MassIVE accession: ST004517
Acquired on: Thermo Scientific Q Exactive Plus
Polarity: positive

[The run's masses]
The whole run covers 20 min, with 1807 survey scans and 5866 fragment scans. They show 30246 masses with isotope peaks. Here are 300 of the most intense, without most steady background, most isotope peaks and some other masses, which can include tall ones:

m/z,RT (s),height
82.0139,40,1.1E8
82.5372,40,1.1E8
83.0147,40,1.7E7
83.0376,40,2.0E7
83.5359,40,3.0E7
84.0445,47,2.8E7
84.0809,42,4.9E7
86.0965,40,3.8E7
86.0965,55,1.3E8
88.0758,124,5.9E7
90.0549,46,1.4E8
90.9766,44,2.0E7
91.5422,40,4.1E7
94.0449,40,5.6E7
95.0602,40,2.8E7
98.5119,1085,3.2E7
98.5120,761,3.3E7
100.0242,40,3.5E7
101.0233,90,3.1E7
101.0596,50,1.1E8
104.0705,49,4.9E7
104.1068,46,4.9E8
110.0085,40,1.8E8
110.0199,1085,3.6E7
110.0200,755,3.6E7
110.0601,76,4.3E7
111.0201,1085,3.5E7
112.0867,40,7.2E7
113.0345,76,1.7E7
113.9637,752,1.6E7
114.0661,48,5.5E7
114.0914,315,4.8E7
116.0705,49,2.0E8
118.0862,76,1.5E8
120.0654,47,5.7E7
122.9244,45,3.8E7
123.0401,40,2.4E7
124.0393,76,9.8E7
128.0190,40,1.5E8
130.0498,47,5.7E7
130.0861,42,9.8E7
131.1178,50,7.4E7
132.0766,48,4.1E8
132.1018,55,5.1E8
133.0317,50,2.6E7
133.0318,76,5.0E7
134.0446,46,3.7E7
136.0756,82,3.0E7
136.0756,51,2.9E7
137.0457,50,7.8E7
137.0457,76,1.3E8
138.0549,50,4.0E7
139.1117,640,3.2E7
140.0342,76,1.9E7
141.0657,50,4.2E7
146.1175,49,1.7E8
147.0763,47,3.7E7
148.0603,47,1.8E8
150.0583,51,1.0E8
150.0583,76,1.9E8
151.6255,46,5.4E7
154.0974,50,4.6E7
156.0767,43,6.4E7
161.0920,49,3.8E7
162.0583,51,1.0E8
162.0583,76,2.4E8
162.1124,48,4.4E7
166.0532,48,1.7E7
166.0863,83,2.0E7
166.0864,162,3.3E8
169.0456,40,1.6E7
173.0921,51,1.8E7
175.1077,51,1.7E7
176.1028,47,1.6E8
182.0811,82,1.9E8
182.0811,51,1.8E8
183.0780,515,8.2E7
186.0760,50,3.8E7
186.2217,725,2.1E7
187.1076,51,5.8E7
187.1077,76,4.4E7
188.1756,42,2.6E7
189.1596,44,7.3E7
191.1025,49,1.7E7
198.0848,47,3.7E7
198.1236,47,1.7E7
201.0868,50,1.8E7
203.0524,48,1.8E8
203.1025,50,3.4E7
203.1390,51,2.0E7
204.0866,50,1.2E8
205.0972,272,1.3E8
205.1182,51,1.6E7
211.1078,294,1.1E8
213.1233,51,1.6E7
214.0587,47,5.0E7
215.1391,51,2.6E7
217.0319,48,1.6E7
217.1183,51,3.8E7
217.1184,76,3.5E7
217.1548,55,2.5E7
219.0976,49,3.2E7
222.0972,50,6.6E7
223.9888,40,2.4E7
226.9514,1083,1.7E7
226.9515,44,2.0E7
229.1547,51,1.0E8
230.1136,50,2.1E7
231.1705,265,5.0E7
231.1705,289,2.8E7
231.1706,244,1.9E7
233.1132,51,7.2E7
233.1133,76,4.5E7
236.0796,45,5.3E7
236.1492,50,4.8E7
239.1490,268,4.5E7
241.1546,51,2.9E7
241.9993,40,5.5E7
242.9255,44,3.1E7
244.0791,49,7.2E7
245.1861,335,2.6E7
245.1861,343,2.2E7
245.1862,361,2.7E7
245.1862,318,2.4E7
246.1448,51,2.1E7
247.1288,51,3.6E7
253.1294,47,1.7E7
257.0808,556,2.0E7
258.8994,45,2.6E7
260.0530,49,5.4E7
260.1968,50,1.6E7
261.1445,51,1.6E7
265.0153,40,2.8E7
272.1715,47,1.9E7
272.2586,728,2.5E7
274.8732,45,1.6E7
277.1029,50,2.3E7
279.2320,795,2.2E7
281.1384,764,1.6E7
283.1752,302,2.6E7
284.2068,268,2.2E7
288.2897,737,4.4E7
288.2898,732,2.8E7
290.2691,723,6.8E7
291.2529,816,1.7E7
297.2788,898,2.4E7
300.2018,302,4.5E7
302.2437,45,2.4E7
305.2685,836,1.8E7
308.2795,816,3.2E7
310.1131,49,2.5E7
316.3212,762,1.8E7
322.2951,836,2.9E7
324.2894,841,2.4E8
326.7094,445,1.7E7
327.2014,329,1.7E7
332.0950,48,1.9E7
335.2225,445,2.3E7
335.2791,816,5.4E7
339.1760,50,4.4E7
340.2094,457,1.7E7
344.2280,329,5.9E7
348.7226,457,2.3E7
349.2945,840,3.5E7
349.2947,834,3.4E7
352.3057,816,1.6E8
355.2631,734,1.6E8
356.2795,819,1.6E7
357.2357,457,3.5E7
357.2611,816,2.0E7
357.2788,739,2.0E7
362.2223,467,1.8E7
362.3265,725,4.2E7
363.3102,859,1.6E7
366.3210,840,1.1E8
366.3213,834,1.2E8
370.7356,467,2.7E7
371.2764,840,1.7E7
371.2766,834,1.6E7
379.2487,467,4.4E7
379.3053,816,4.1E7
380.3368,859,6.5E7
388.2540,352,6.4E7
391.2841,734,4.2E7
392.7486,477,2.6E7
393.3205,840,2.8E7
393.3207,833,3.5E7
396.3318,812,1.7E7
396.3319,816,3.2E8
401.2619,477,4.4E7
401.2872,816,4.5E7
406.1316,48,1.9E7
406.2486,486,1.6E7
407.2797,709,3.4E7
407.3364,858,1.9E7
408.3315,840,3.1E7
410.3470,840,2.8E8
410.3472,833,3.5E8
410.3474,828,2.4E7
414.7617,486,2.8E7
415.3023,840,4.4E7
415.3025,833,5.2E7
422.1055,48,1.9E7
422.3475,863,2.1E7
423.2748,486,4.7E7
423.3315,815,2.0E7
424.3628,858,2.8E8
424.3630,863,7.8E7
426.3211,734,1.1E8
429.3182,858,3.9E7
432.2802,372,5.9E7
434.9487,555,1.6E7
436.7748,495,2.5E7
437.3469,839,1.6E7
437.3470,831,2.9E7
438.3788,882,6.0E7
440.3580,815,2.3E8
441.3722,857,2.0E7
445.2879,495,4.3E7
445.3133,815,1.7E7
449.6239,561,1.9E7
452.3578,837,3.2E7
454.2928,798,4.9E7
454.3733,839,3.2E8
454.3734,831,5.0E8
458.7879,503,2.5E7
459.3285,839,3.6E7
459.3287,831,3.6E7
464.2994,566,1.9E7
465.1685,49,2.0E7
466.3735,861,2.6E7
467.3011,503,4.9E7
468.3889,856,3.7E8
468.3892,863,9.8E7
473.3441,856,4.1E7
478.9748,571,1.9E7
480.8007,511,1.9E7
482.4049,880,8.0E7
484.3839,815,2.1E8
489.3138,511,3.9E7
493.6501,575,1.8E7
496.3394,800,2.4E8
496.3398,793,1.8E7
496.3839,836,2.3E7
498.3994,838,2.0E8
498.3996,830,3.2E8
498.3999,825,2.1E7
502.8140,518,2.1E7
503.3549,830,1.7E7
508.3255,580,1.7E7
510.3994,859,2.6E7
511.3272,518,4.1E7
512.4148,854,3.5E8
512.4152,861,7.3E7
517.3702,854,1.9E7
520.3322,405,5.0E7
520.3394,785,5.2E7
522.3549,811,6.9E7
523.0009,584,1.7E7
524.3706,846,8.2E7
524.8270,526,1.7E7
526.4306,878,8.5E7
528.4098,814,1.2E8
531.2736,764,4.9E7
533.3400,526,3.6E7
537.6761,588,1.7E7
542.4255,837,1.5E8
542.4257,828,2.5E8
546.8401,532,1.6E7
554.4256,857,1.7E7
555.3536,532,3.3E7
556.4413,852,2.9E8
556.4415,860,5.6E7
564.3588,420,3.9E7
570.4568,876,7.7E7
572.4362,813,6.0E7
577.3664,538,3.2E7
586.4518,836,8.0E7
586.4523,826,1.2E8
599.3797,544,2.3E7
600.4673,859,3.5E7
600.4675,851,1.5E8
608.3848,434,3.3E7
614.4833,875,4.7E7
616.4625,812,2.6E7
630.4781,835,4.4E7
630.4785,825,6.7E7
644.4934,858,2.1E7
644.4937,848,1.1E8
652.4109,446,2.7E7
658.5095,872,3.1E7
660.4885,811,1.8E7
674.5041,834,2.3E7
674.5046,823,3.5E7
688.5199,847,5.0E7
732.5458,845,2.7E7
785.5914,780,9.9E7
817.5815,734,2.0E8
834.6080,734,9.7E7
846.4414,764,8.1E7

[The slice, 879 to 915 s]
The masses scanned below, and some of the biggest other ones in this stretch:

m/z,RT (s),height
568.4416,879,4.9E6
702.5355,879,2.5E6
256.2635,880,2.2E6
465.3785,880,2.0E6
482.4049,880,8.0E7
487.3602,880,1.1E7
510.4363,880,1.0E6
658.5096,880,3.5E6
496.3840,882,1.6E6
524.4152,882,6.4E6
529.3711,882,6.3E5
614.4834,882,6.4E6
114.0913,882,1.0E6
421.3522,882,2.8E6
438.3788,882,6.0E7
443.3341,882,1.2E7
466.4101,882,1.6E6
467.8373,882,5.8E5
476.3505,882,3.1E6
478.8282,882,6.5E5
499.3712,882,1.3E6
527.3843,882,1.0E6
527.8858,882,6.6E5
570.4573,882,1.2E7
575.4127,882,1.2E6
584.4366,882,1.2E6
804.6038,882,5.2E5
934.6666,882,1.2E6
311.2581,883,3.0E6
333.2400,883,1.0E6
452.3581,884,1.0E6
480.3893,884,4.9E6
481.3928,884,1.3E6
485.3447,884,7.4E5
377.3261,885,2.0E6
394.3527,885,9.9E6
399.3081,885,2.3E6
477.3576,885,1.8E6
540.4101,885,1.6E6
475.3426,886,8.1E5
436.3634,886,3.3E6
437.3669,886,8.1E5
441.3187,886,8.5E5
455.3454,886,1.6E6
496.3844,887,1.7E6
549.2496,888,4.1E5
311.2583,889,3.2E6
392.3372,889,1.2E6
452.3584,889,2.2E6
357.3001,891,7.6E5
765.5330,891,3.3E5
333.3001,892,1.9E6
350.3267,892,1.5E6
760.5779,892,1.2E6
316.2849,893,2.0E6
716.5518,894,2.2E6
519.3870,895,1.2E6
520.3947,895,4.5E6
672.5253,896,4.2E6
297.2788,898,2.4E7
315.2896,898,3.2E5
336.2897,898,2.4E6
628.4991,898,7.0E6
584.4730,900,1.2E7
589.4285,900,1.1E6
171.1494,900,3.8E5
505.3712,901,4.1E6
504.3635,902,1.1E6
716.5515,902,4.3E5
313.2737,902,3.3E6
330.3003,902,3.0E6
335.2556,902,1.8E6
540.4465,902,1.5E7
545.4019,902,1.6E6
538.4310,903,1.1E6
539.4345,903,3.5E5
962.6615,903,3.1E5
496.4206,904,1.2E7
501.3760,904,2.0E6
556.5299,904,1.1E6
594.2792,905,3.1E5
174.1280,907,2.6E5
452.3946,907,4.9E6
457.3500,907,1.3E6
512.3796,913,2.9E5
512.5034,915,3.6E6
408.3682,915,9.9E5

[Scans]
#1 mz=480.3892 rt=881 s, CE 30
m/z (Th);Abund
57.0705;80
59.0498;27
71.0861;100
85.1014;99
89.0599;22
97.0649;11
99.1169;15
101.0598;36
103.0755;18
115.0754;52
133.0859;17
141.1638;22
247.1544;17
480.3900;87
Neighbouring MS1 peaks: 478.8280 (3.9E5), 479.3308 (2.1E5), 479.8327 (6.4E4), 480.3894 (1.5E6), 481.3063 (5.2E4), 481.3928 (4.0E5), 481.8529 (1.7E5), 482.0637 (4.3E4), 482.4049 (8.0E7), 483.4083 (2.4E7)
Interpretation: Likely formula C25H50O7 ([M+NH4]+, ion C25H54NO7+). (p = 0.74).
Fragment ions: 57.0705 C4H9+; 59.0498 C3H7O+; 71.0861 C5H11+; 85.1014 C6H13+; 97.0649 C6H9O+; 99.1169 C7H15+; 101.0598 C5H9O2+; 103.0755 C5H11O2+; 115.0754 C6H11O2+; 141.1638 C10H21+; 247.1544 C12H23O5+; 480.3900 C25H54NO7+ (precursor)

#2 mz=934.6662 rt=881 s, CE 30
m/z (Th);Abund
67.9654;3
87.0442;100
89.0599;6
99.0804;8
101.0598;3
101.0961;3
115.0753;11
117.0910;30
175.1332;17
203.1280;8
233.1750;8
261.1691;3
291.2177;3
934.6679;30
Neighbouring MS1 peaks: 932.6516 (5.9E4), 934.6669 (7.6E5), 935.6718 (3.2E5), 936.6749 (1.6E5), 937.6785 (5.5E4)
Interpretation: Low-mass fragments fit 117.0910 C6H13O2+, 115.0753 C6H11O2+, 99.0804 C6H11O+, 89.0599 C4H9O2+, 87.0442 C4H7O2+. No formula scored well. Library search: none.

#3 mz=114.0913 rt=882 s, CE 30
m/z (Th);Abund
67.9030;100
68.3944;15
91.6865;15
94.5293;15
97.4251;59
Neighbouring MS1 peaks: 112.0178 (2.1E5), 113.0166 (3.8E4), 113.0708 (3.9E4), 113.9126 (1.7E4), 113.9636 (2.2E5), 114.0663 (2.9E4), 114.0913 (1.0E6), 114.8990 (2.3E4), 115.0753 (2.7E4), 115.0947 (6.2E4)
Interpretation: Ion formula probably C6H12NO+. A better scan would help confirm this. Some main peaks are unassigned, so the spectrum may be mixed.

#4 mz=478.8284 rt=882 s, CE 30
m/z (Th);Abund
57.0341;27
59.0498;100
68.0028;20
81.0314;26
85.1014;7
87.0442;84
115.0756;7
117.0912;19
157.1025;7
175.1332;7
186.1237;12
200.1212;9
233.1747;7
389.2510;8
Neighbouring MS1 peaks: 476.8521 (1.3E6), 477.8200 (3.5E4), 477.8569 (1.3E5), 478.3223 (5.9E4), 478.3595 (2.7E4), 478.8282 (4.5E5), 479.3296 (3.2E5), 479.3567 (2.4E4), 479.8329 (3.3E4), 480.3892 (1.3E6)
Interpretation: Low-mass fragments fit 117.0912 C6H13O2+, 115.0756 C6H11O2+, 87.0442 C4H7O2+, 85.1014 C6H13+. No formula scored well. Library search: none.

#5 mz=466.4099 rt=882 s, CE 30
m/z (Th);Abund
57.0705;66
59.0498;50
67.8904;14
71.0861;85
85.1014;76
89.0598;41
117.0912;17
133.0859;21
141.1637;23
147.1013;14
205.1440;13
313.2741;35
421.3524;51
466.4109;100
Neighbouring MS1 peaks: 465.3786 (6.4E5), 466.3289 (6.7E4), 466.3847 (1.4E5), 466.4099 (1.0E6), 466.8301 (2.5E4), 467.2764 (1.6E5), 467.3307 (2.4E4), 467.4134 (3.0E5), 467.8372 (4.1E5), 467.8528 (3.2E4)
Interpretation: Ion formula probably C25H56NO6+. (p = 0.68).
Fragment ions: 57.0705 C4H9+; 59.0498 C3H7O+; 71.0861 C5H11+; 85.1014 C6H13+; 117.0912 C6H13O2+; 141.1637 C10H21+; 147.1013 C7H15O3+; 205.1440 C10H21O4+; 421.3524 C23H49O6+ (loss of C2H7N); 466.4109 C25H56NO6+ (precursor)
Ranked candidates for C25H52O6 [M+NH4]+: CCCCCCCCCCOCC(C)OCC(C)OCC(C)OCC(C)OCC(C)O (in silico): 12%; CCCCCCCCCCCCOCC(C)OCC(C)OCC(C)OCCOCCO: 6%; CCCCCCCCCCOC(C)COC(C)COC(C)COC(C)COC(C)CO: 4%; other: 78%

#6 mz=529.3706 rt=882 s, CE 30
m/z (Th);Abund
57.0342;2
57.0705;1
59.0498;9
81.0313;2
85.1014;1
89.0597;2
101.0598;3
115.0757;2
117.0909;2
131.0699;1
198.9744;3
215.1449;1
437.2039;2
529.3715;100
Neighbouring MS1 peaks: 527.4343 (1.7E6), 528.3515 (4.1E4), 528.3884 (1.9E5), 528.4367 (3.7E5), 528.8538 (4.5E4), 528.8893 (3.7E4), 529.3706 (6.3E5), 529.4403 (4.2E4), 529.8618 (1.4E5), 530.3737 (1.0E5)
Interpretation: Low-mass fragments fit 131.0699 C6H11O3+, 117.0909 C6H13O2+, 115.0757 C6H11O2+, 101.0598 C5H9O2+, 89.0597 C4H9O2+, 85.1014 C6H13+. Commonly read as 89.0597 (polyethylene glycol unit), though other structures fit. No formula scored well. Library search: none.

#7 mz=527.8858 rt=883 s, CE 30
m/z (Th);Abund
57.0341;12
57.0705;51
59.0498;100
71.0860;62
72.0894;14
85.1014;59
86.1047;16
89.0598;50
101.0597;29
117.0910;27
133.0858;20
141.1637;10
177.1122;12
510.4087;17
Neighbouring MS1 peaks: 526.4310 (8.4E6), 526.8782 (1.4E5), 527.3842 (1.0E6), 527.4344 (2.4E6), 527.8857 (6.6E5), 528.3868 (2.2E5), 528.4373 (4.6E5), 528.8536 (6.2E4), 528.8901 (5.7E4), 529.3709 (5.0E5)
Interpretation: Low-mass fragments fit 141.1637 C10H21+, 117.0910 C6H13O2+, 101.0597 C5H9O2+, 89.0598 C4H9O2+, 85.1014 C6H13+, 71.0860 C5H11+, 59.0498 C3H7O+. Commonly read as 89.0598 (polyethylene glycol unit), though other structures fit. No formula scored well. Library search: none. The spectrum may be mixed.

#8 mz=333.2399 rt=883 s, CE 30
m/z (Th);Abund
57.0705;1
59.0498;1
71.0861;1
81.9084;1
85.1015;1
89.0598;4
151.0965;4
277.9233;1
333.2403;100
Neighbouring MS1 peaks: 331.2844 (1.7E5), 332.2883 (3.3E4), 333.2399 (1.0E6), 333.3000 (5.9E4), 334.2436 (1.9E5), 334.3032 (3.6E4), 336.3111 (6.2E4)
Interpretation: The ion is C19H34NaO3+. This ion alone may not settle the call. (p = 0.97).
Fragment ions: 57.0705 C4H9+; 59.0498 C3H7O+; 71.0861 C5H11+; 85.1015 C6H13+; 333.2403 C19H34NaO3+ (precursor)

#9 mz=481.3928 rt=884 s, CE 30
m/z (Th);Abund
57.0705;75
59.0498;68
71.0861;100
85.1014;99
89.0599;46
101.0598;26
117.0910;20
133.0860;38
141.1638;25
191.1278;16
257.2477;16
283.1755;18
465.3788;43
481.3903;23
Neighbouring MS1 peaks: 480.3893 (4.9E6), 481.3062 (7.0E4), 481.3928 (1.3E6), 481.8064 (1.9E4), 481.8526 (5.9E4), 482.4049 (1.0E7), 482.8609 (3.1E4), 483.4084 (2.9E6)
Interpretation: Ion formula probably C25H54NO7+. What was isolated is the M+1 isotope of that ion. (p = 0.72)

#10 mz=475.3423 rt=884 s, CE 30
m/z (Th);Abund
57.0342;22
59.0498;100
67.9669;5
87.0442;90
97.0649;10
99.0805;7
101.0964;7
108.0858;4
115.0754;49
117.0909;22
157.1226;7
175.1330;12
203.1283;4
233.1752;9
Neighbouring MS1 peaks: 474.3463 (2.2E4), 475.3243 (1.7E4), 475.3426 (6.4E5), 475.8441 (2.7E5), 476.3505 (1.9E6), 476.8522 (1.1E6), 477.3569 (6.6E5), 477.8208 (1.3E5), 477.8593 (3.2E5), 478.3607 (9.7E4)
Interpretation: Low-mass fragments fit 157.1226 C9H17O2+, 117.0909 C6H13O2+, 115.0754 C6H11O2+, 101.0964 C6H13O+, 99.0805 C6H11O+, 97.0649 C6H9O+, 87.0442 C4H7O2+. No formula scored well. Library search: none.

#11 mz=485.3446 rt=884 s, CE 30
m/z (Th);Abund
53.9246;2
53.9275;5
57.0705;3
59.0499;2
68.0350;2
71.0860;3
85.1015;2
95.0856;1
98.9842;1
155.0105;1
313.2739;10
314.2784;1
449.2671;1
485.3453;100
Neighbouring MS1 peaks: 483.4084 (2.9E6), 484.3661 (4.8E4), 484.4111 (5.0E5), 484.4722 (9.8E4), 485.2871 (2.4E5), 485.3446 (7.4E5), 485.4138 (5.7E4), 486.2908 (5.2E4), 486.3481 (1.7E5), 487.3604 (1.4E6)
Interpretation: Comes out with scan 1, and together they fit one molecule, C25H50O7, as [M+NH4]+ there and [M+Na]+ here. That would make the ion C25H50NaO7+.
Fragment ions: 57.0705 C4H9+; 59.0499 C3H7O+; 71.0860 C5H11+; 85.1015 C6H13+; 95.0856 C7H11+; 313.2739 C19H37O3+; 485.3453 C25H50NaO7+ (precursor)

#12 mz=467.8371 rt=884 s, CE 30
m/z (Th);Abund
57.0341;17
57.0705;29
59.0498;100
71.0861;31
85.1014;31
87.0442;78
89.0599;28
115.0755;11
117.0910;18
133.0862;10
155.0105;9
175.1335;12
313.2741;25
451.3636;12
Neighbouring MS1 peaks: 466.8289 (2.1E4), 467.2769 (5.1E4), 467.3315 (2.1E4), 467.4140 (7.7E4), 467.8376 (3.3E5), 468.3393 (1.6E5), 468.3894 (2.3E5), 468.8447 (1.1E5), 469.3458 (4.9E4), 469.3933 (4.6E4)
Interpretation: Low-mass fragments fit 117.0910 C6H13O2+, 115.0755 C6H11O2+, 89.0599 C4H9O2+, 87.0442 C4H7O2+, 85.1014 C6H13+, 71.0861 C5H11+, 57.0341 C3H5O+. Commonly read as 89.0599 (polyethylene glycol unit), though other structures fit. No formula scored well. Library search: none. The spectrum may be mixed.

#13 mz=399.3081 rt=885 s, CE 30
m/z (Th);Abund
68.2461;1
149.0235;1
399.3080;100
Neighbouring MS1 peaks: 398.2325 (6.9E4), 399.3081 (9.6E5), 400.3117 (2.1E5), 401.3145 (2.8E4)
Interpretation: The ion is C21H44NaO5+. This ion alone may not settle the call.

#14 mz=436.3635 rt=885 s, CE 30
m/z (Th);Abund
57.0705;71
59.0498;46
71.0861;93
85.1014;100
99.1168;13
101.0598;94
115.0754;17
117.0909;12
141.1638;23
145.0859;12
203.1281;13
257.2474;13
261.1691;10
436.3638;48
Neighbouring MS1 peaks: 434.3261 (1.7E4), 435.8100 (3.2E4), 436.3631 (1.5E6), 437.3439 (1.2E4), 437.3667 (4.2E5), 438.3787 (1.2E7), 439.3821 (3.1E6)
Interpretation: Likely formula C23H46O6 ([M+NH4]+, ion C23H50NO6+). (p = 0.81).
Fragment ions: 57.0705 C4H9+; 59.0498 C3H7O+; 71.0861 C5H11+; 85.1014 C6H13+; 99.1168 C7H15+; 101.0598 C5H9O2+; 115.0754 C6H11O2+; 117.0909 C6H13O2+; 141.1638 C10H21+; 145.0859 C7H13O3+; 203.1281 C10H19O4+; 257.2474 C16H33O2+; 436.3638 C23H50NO6+ (precursor)

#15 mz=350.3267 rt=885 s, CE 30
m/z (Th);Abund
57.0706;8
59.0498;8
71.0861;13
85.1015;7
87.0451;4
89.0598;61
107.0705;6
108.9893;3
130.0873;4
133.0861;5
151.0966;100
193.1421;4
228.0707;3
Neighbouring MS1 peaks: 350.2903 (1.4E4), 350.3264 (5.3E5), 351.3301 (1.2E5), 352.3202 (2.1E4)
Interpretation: [M+NH4]+ of C19H40O4; a weak lead is 2-[2-(2-tridecoxyethoxy)ethoxy]ethanol, CCCCCCCCCCCCCOCCOCCOCCO or something close to it. (p = 0.56). Likely class: Organooxygen compounds.
Fragment ions: 57.0706 C4H9+; 59.0498 C3H7O+; 71.0861 C5H11+; 85.1015 C6H13+; 107.0705 C4H11O3+; 151.0966 C6H15O4+

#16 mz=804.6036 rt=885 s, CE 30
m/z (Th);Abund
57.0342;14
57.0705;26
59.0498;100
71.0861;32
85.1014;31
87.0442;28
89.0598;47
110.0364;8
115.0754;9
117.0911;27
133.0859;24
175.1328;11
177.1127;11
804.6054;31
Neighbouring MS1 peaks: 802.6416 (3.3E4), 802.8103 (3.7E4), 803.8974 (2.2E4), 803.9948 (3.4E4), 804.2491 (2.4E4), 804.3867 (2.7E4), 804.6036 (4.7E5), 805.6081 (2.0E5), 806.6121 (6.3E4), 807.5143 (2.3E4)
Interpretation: Likely formula C40H82O14 ([M+NH4]+, ion C40H86NO14+). (p = 0.74).
Fragment ions: 57.0342 C3H5O+; 57.0705 C4H9+; 59.0498 C3H7O+; 71.0861 C5H11+; 85.1014 C6H13+; 87.0442 C4H7O2+; 89.0598 C4H9O2+; 115.0754 C6H11O2+; 117.0911 C6H13O2+; 175.1328 C9H19O3+; 177.1127 C8H17O4+; 804.6054 C40H86NO14+ (precursor)
Ranked candidates for C40H82O14 [M+NH4]+: CCCCCCCCCCOCC(C)OCC(C)OCC(C)OCC(C)OCCOCCOCCOCCOCCOCCOCCOCCOCCO (in silico): 15%; other: 85%

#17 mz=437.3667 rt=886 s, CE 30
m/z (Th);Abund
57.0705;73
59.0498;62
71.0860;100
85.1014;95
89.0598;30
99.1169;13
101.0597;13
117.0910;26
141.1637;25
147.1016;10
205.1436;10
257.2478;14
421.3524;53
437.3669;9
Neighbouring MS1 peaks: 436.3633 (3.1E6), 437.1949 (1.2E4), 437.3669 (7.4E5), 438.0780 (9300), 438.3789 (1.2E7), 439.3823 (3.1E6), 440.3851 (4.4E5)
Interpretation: Likely formula C23H46O6 ([M+NH4]+, ion C23H50NO6+). What was isolated is the M+1 isotope of that ion. (p = 0.74)

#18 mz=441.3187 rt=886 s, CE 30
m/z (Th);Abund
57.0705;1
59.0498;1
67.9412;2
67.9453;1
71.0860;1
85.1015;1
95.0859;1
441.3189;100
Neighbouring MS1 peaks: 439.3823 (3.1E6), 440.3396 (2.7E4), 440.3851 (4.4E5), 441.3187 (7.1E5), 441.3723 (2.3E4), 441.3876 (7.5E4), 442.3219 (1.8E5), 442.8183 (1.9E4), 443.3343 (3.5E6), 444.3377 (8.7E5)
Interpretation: Comes out with scan 14, and together they fit one molecule, C23H46O6, as [M+NH4]+ there and [M+Na]+ here. That would make the ion C23H46NaO6+.
Fragment ions: 57.0705 C4H9+; 59.0498 C3H7O+; 71.0860 C5H11+; 85.1015 C6H13+; 95.0859 C7H11+; 441.3189 C23H46NaO6+ (precursor)

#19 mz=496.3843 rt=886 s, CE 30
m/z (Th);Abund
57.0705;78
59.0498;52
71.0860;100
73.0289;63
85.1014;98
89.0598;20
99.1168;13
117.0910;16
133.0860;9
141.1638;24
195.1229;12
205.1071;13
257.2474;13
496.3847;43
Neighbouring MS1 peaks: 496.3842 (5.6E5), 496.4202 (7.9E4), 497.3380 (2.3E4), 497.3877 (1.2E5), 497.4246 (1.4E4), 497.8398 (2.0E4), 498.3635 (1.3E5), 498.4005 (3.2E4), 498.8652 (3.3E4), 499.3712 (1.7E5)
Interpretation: Ion formula probably C25H54NO8+. (p = 0.66).
Fragment ions: 57.0705 C4H9+; 59.0498 C3H7O+; 71.0860 C5H11+; 73.0289 C3H5O2+; 85.1014 C6H13+; 89.0598 C4H9O2+; 99.1168 C7H15+; 117.0910 C6H13O2+; 141.1638 C10H21+; 195.1229 C8H19O5+; 205.1071 C9H17O5+; 257.2474 C16H33O2+; 496.3847 C25H54NO8+ (precursor)

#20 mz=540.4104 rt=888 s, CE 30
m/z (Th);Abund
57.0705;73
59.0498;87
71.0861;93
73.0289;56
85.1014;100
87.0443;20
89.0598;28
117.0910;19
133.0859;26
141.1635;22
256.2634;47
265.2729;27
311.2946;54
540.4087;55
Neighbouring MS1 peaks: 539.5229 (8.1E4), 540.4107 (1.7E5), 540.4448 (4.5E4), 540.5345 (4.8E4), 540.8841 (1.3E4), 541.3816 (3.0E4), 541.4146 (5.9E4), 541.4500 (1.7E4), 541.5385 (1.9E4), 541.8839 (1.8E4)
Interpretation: Ion formula probably C27H58NO9+. (p = 0.54).
Fragment ions: 57.0705 C4H9+; 59.0498 C3H7O+; 71.0861 C5H11+; 73.0289 C3H5O2+; 85.1014 C6H13+; 87.0443 C4H7O2+; 89.0598 C4H9O2+; 117.0910 C6H13O2+; 141.1635 C10H21+; 256.2634 C16H34NO+; 540.4087 C27H58NO9+ (precursor)

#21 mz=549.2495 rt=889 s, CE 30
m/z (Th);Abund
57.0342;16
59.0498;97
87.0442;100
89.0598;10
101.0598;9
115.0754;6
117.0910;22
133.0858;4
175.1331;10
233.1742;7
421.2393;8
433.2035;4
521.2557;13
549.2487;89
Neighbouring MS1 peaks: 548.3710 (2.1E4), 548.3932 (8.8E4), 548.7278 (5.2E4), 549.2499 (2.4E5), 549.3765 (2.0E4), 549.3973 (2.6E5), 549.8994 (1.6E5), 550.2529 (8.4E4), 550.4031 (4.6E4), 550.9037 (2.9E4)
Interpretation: Low-mass fragments fit 117.0910 C6H13O2+, 115.0754 C6H11O2+, 101.0598 C5H9O2+, 89.0598 C4H9O2+, 87.0442 C4H7O2+. No formula scored well. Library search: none. The spectrum may be mixed.

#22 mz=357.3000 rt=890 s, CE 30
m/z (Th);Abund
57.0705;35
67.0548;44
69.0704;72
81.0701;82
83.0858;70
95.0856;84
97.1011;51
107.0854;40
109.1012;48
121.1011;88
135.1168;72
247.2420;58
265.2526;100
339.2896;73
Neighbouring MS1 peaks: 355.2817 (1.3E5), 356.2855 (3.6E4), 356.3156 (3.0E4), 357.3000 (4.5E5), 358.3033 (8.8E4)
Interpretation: A weak lead: MG 18:1, C21H40O4, [M+H]+. (p = 0.50).
Fragment ions: 57.0705 C4H9+; 67.0548 C5H7+; 69.0704 C5H9+; 81.0701 C6H9+; 83.0858 C6H11+; 95.0856 C7H11+; 97.1011 C7H13+; 107.0854 C8H11+; 109.1012 C8H13+; 121.1011 C9H13+; 135.1168 C10H15+; 247.2420 C18H31+; 265.2526 C18H33O+ (loss of C3H8O3); 339.2896 C21H39O3+ (loss of H2O)

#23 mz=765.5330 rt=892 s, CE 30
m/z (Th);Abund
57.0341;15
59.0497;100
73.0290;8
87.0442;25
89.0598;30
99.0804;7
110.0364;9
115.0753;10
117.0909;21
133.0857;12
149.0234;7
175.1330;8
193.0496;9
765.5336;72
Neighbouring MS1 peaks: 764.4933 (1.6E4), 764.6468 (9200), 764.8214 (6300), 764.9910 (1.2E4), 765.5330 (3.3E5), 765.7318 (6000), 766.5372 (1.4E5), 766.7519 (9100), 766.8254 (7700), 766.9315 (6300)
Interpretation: Low-mass fragments fit 117.0909 C6H13O2+, 115.0753 C6H11O2+, 99.0804 C6H11O+, 89.0598 C4H9O2+, 87.0442 C4H7O2+, 73.0290 C3H5O2+, 59.0497 C3H7O+. Commonly read as 89.0598 (polyethylene glycol unit), though other structures fit. No formula scored well. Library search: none.

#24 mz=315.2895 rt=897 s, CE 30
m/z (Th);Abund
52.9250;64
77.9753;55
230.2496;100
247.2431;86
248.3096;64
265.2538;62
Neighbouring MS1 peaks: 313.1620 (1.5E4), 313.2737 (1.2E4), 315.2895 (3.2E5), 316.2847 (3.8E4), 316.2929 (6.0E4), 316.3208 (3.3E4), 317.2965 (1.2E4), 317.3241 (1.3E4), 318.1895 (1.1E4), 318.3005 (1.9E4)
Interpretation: Ion formula probably C19H39O3+. This ion alone may not settle the call. Some main peaks are unassigned, so the spectrum may be mixed.

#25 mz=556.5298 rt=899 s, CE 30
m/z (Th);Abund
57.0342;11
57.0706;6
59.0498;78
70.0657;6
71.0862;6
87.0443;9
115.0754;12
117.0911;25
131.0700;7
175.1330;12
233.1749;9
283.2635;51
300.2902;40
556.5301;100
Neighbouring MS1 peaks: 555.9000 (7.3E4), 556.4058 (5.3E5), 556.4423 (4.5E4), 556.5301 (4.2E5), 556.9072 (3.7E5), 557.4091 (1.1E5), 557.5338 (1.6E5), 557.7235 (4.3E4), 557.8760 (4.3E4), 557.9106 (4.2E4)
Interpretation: Ion formula probably C34H70NO4+. (p = 0.78) The spectrum may be mixed.
Fragment ions: 57.0342 C3H5O+; 57.0706 C4H9+; 59.0498 C3H7O+; 70.0657 C4H8N+; 71.0862 C5H11+; 87.0443 C4H7O2+; 115.0754 C6H11O2+; 117.0911 C6H13O2+; 131.0700 C6H11O3+; 175.1330 C9H19O3+; 233.1749 C12H25O4+; 283.2635 C18H35O2+; 300.2902 C18H38NO2+; 556.5301 C34H70NO4+ (precursor)
Ranked candidates for C34H69NO4 [M+H]+: CCCCCCCCCCCCCCCC(=O)OCCN(CCCCCCCCCCCC)CCOCCO (in silico): 11%; other: 89%

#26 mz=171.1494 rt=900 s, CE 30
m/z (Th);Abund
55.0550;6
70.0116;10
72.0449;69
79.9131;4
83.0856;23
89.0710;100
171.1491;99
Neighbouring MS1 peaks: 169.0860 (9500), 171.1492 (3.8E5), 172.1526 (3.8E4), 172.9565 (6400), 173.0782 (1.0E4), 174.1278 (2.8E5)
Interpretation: Likely formula C9H18N2O ([M+H]+, ion C9H19N2O+). (p = 0.90).
Fragment ions: 55.0550 C4H7+; 72.0449 C3H6NO+ (loss of C6H13N); 83.0856 C6H11+ (loss of C3H8N2O); 89.0710 C3H9N2O+ (loss of C6H10); 171.1491 C9H19N2O+ (precursor)
Ranked candidates for C9H18N2O [M+H]+: 3-Cyclohexyl-1,1-dimethylurea, CN(C)C(=O)NC1CCCCC1: 28%; other: 72%

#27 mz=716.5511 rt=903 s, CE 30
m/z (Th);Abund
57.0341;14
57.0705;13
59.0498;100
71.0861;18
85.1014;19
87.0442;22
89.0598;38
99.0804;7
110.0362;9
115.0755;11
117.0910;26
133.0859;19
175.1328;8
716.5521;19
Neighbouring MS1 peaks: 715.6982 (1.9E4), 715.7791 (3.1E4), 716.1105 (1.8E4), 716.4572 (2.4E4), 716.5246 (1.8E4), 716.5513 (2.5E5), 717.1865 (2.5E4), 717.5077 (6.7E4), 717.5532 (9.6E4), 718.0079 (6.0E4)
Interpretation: Likely formula C36H74O12 ([M+NH4]+, ion C36H78NO12+). (p = 0.76).
Fragment ions: 57.0341 C3H5O+; 57.0705 C4H9+; 59.0498 C3H7O+; 71.0861 C5H11+; 85.1014 C6H13+; 87.0442 C4H7O2+; 89.0598 C4H9O2+; 99.0804 C6H11O+; 115.0755 C6H11O2+; 117.0910 C6H13O2+; 175.1328 C9H19O3+; 716.5521 C36H78NO12+ (precursor)
Ranked candidates for C36H74O12 [M+NH4]+: CCCCCCCCCCOCC(C)OCC(C)OCC(C)OCC(C)OCCOCCOCCOCCOCCOCCOCCO (in silico): 15%; other: 85%

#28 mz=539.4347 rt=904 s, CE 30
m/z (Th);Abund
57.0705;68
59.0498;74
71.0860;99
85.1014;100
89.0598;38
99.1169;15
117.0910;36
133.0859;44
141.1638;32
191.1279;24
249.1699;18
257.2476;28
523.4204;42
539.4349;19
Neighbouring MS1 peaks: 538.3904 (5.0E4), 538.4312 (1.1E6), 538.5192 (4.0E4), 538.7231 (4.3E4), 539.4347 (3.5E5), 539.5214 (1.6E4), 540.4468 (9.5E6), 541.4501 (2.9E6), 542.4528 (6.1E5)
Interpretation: Likely formula C28H56O8 ([M+NH4]+, ion C28H60NO8+). (p = 0.75) Likely class: Organooxygen compounds. What was isolated is the M+1 isotope of that ion.

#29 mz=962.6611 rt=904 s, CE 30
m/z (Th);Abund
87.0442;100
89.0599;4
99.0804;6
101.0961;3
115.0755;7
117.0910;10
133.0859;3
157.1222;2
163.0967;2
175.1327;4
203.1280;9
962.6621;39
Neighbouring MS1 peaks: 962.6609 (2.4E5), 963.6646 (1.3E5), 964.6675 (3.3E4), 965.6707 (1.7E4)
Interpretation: Low-mass fragments fit 117.0910 C6H13O2+, 115.0755 C6H11O2+, 99.0804 C6H11O+, 87.0442 C4H7O2+. No formula scored well. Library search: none.

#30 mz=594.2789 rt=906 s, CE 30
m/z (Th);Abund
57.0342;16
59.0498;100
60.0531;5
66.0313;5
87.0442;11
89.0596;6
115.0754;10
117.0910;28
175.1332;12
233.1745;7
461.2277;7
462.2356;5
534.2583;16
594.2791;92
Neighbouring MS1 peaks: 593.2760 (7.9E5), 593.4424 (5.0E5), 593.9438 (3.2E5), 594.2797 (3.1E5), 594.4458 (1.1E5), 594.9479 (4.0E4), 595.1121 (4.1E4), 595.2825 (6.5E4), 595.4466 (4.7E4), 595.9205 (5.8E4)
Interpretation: Low-mass fragments fit 117.0910 C6H13O2+, 115.0754 C6H11O2+, 89.0596 C4H9O2+, 87.0442 C4H7O2+. No formula scored well. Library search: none. The spectrum may be mixed.

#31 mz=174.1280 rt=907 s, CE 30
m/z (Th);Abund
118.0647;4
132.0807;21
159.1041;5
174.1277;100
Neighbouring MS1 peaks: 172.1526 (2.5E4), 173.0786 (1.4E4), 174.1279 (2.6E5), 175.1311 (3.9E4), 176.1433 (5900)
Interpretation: Tentatively 2,2,4-Trimethyl-1,2-dihydroquinoline, CC1=CC(C)(C)Nc2ccccc21 (C12H15N, [M+H]+). (p = 0.58).
Fragment ions: 118.0647 C8H8N+ (loss of C4H8); 132.0807 C9H10N+ (loss of C3H6); 159.1041 C11H13N+•; 174.1277 C12H16N+ (precursor)
Ranked candidates for C12H15N [M+H]+: 2,2,4-Trimethyl-1,2-dihydroquinoline, CC1=CC(C)(C)Nc2ccccc21: 58%; other: 42%

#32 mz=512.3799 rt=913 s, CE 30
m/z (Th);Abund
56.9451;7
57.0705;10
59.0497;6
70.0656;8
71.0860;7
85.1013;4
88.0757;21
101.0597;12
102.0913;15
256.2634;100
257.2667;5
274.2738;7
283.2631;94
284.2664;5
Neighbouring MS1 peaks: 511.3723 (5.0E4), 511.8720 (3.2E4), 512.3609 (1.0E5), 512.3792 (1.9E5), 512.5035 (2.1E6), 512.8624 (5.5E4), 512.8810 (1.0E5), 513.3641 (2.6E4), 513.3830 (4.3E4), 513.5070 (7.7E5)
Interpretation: Low-mass fragments fit 102.0913 C5H12NO+, 101.0597 C5H9O2+, 88.0757 C4H10NO+, 71.0860 C5H11+, 70.0656 C4H8N+, 59.0497 C3H7O+, 57.0705 C4H9+. No formula scored well. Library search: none. The spectrum may be mixed.

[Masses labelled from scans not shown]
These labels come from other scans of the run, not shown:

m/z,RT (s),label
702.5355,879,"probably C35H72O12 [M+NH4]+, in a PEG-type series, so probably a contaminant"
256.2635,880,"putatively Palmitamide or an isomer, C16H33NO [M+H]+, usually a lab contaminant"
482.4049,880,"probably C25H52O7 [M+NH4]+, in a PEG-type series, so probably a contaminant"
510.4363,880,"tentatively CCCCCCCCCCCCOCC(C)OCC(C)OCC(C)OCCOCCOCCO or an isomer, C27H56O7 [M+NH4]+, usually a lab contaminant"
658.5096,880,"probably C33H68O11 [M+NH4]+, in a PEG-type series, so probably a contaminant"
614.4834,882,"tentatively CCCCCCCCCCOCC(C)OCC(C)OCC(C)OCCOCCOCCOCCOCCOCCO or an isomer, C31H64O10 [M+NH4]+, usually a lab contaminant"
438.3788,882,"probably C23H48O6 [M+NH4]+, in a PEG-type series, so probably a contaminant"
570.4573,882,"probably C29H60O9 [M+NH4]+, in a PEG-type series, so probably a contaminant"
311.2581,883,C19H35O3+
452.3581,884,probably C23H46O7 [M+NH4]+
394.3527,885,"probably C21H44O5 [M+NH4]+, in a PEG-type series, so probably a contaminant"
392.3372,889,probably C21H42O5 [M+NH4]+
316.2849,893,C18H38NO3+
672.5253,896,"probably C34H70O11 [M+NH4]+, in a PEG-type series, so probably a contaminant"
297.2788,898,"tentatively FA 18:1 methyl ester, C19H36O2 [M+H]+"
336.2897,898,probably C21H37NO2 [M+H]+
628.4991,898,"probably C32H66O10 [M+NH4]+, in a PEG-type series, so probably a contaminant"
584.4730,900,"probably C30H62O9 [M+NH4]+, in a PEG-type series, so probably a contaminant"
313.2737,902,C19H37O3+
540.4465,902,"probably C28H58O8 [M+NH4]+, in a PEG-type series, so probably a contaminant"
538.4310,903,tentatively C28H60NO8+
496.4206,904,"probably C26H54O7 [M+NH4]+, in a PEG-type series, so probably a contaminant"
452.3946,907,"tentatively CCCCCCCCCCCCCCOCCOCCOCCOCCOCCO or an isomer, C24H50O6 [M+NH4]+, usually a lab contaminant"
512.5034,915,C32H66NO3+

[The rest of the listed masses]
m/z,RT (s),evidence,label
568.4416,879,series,"likely a PEG-type polymer or detergent, in a series with steps of C2H4O"
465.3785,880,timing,"probably [M+H]+ of the molecule that gives 482.4049 (C25H52O7), in a PEG-type series, so probably a contaminant"
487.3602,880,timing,"probably [M+Na]+ of the molecule that gives 482.4049 (C25H52O7), in a PEG-type series, so probably a contaminant"
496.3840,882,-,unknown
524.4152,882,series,"likely a PEG-type polymer or detergent, in a series with steps of C2H4O"
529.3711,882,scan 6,unknown
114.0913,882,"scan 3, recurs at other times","tentatively C6H12NO+ (the spectrum may be mixed) (perhaps background, or a peak's tail)"
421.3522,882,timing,"probably [M+H]+ of the molecule that gives 438.3788 (C23H48O6), in a PEG-type series, so probably a contaminant"
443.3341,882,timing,"probably [M+Na]+ of the molecule that gives 438.3788 (C23H48O6), in a PEG-type series, so probably a contaminant"
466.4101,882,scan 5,tentatively C25H56NO6+
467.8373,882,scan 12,unknown
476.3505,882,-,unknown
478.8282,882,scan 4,unknown
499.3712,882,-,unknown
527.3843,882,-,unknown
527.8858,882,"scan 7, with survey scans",probably an isotope peak of 527.3843
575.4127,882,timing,"probably [M+Na]+ of the molecule that gives 570.4573 (C29H60O9), in a PEG-type series, so probably a contaminant"
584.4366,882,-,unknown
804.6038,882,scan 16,probably C40H82O14 [M+NH4]+
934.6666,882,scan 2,unknown
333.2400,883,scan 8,probably C19H34NaO3+
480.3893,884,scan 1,"probably C25H50O7 [M+NH4]+, in a PEG-type series, so probably a contaminant"
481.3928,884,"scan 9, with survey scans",probably an isotope peak of 480.3893
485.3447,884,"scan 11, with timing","probably [M+Na]+ of the molecule that gives 480.3893 (C25H50O7), in a PEG-type series, so probably a contaminant"
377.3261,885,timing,"probably [M+H]+ of the molecule that gives 394.3527 (C21H44O5), in a PEG-type series, so probably a contaminant"
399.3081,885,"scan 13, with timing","probably [M+Na]+ of the molecule that gives 394.3527 (C21H44O5), in a PEG-type series, so probably a contaminant"
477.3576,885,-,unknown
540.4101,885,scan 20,tentatively C27H58NO9+
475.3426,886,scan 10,unknown
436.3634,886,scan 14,"probably C23H46O6 [M+NH4]+, in a PEG-type series, so probably a contaminant"
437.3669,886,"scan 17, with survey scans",probably an isotope peak of 436.3634
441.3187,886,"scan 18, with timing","probably [M+Na]+ of the molecule that gives 436.3634 (C23H46O6), in a PEG-type series, so probably a contaminant"
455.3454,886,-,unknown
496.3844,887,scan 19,tentatively C25H54NO8+
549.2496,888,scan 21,unknown
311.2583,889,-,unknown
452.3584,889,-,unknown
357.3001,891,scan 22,"tentatively MG 18:1, C21H40O4 [M+H]+"
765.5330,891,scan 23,unknown
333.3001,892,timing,"probably [M+H]+ of the molecule that gives 350.3267 (tentatively 2-[2-(2-tridecoxyethoxy)ethoxy]ethanol or an isomer), usually a lab contaminant"
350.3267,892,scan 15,"tentatively 2-[2-(2-tridecoxyethoxy)ethoxy]ethanol or an isomer, C19H40O4 [M+NH4]+, usually a lab contaminant"
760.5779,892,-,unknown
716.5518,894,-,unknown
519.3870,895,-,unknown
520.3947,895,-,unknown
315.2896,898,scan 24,tentatively C19H39O3+ (the spectrum may be mixed)
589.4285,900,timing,"probably [M+Na]+ of the molecule that gives 584.4730 (C30H62O9), in a PEG-type series, so probably a contaminant"
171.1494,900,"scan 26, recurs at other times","probably C9H18N2O [M+H]+ (perhaps background, or a peak's tail)"
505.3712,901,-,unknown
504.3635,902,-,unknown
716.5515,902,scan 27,probably C36H74O12 [M+NH4]+
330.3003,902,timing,probably [M+NH4]+ of the molecule that gives 313.2737 (C19H36O3)
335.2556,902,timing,probably [M+Na]+ of the molecule that gives 313.2737 (C19H36O3)
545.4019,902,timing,"probably [M+Na]+ of the molecule that gives 540.4465 (C28H58O8), in a PEG-type series, so probably a contaminant"
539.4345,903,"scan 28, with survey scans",probably an isotope peak of 538.4310
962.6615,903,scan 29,unknown
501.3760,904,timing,"probably [M+Na]+ of the molecule that gives 496.4206 (C26H54O7), in a PEG-type series, so probably a contaminant"
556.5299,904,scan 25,tentatively C34H70NO4+ (the spectrum may be mixed)
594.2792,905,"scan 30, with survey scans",probably an isotope peak of 593.2758
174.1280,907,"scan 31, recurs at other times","tentatively 2,2,4-Trimethyl-1,2-dihydroquinoline, C12H15N [M+H]+, usually a lab contaminant (perhaps background, or a peak's tail)"
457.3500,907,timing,"probably [M+Na]+ of the molecule that gives 452.3946 (tentatively CCCCCCCCCCCCCCOCCOCCOCCOCCOCCO or an isomer), usually a lab contaminant"
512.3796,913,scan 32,unknown
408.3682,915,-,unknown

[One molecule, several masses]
- At 880 s, 3 masses probably come from one molecule, C25H52O7, in a PEG-type series, so probably a contaminant: 482.4049 [M+NH4]+, 465.3785 [M+H]+ and 487.3602 [M+Na]+.
- At 882 s, 3 masses probably come from one molecule, C23H48O6, in a PEG-type series, so probably a contaminant: 438.3788 [M+NH4]+, 421.3522 [M+H]+ and 443.3341 [M+Na]+.
- At 882 s, 2 masses probably come from one molecule, C29H60O9, in a PEG-type series, so probably a contaminant: 570.4573 [M+NH4]+ and 575.4127 [M+Na]+.
- At 884 s, 2 masses probably come from one molecule, C25H50O7, in a PEG-type series, so probably a contaminant: 480.3893 [M+NH4]+ and 485.3447 [M+Na]+.
- At 885 s, 3 masses probably come from one molecule, C21H44O5, in a PEG-type series, so probably a contaminant: 394.3527 [M+NH4]+, 377.3261 [M+H]+ and 399.3081 [M+Na]+.
- At 886 s, 2 masses probably come from one molecule, C23H46O6, in a PEG-type series, so probably a contaminant: 436.3634 [M+NH4]+ and 441.3187 [M+Na]+.
- At 892 s, 2 masses probably come from one molecule, tentatively 2-[2-(2-tridecoxyethoxy)ethoxy]ethanol or an isomer (C19H40O4), usually a lab contaminant: 350.3267 [M+NH4]+ and 333.3001 [M+H]+.
- At 900 s, 2 masses probably come from one molecule, C30H62O9, in a PEG-type series, so probably a contaminant: 584.4730 [M+NH4]+ and 589.4285 [M+Na]+.
- At 902 s, 2 masses probably come from one molecule, C28H58O8, in a PEG-type series, so probably a contaminant: 540.4465 [M+NH4]+ and 545.4019 [M+Na]+.
- At 902 s, 3 masses probably come from one molecule, C19H36O3: 313.2737 [M+H]+, 335.2556 [M+Na]+ and 330.3003 [M+NH4]+.
- At 904 s, 2 masses probably come from one molecule, C26H54O7, in a PEG-type series, so probably a contaminant: 496.4206 [M+NH4]+ and 501.3760 [M+Na]+.
- At 907 s, 2 masses probably come from one molecule, tentatively CCCCCCCCCCCCCCOCCOCCOCCOCCOCCO or an isomer (C24H50O6), usually a lab contaminant: 452.3946 [M+NH4]+ and 457.3500 [M+Na]+.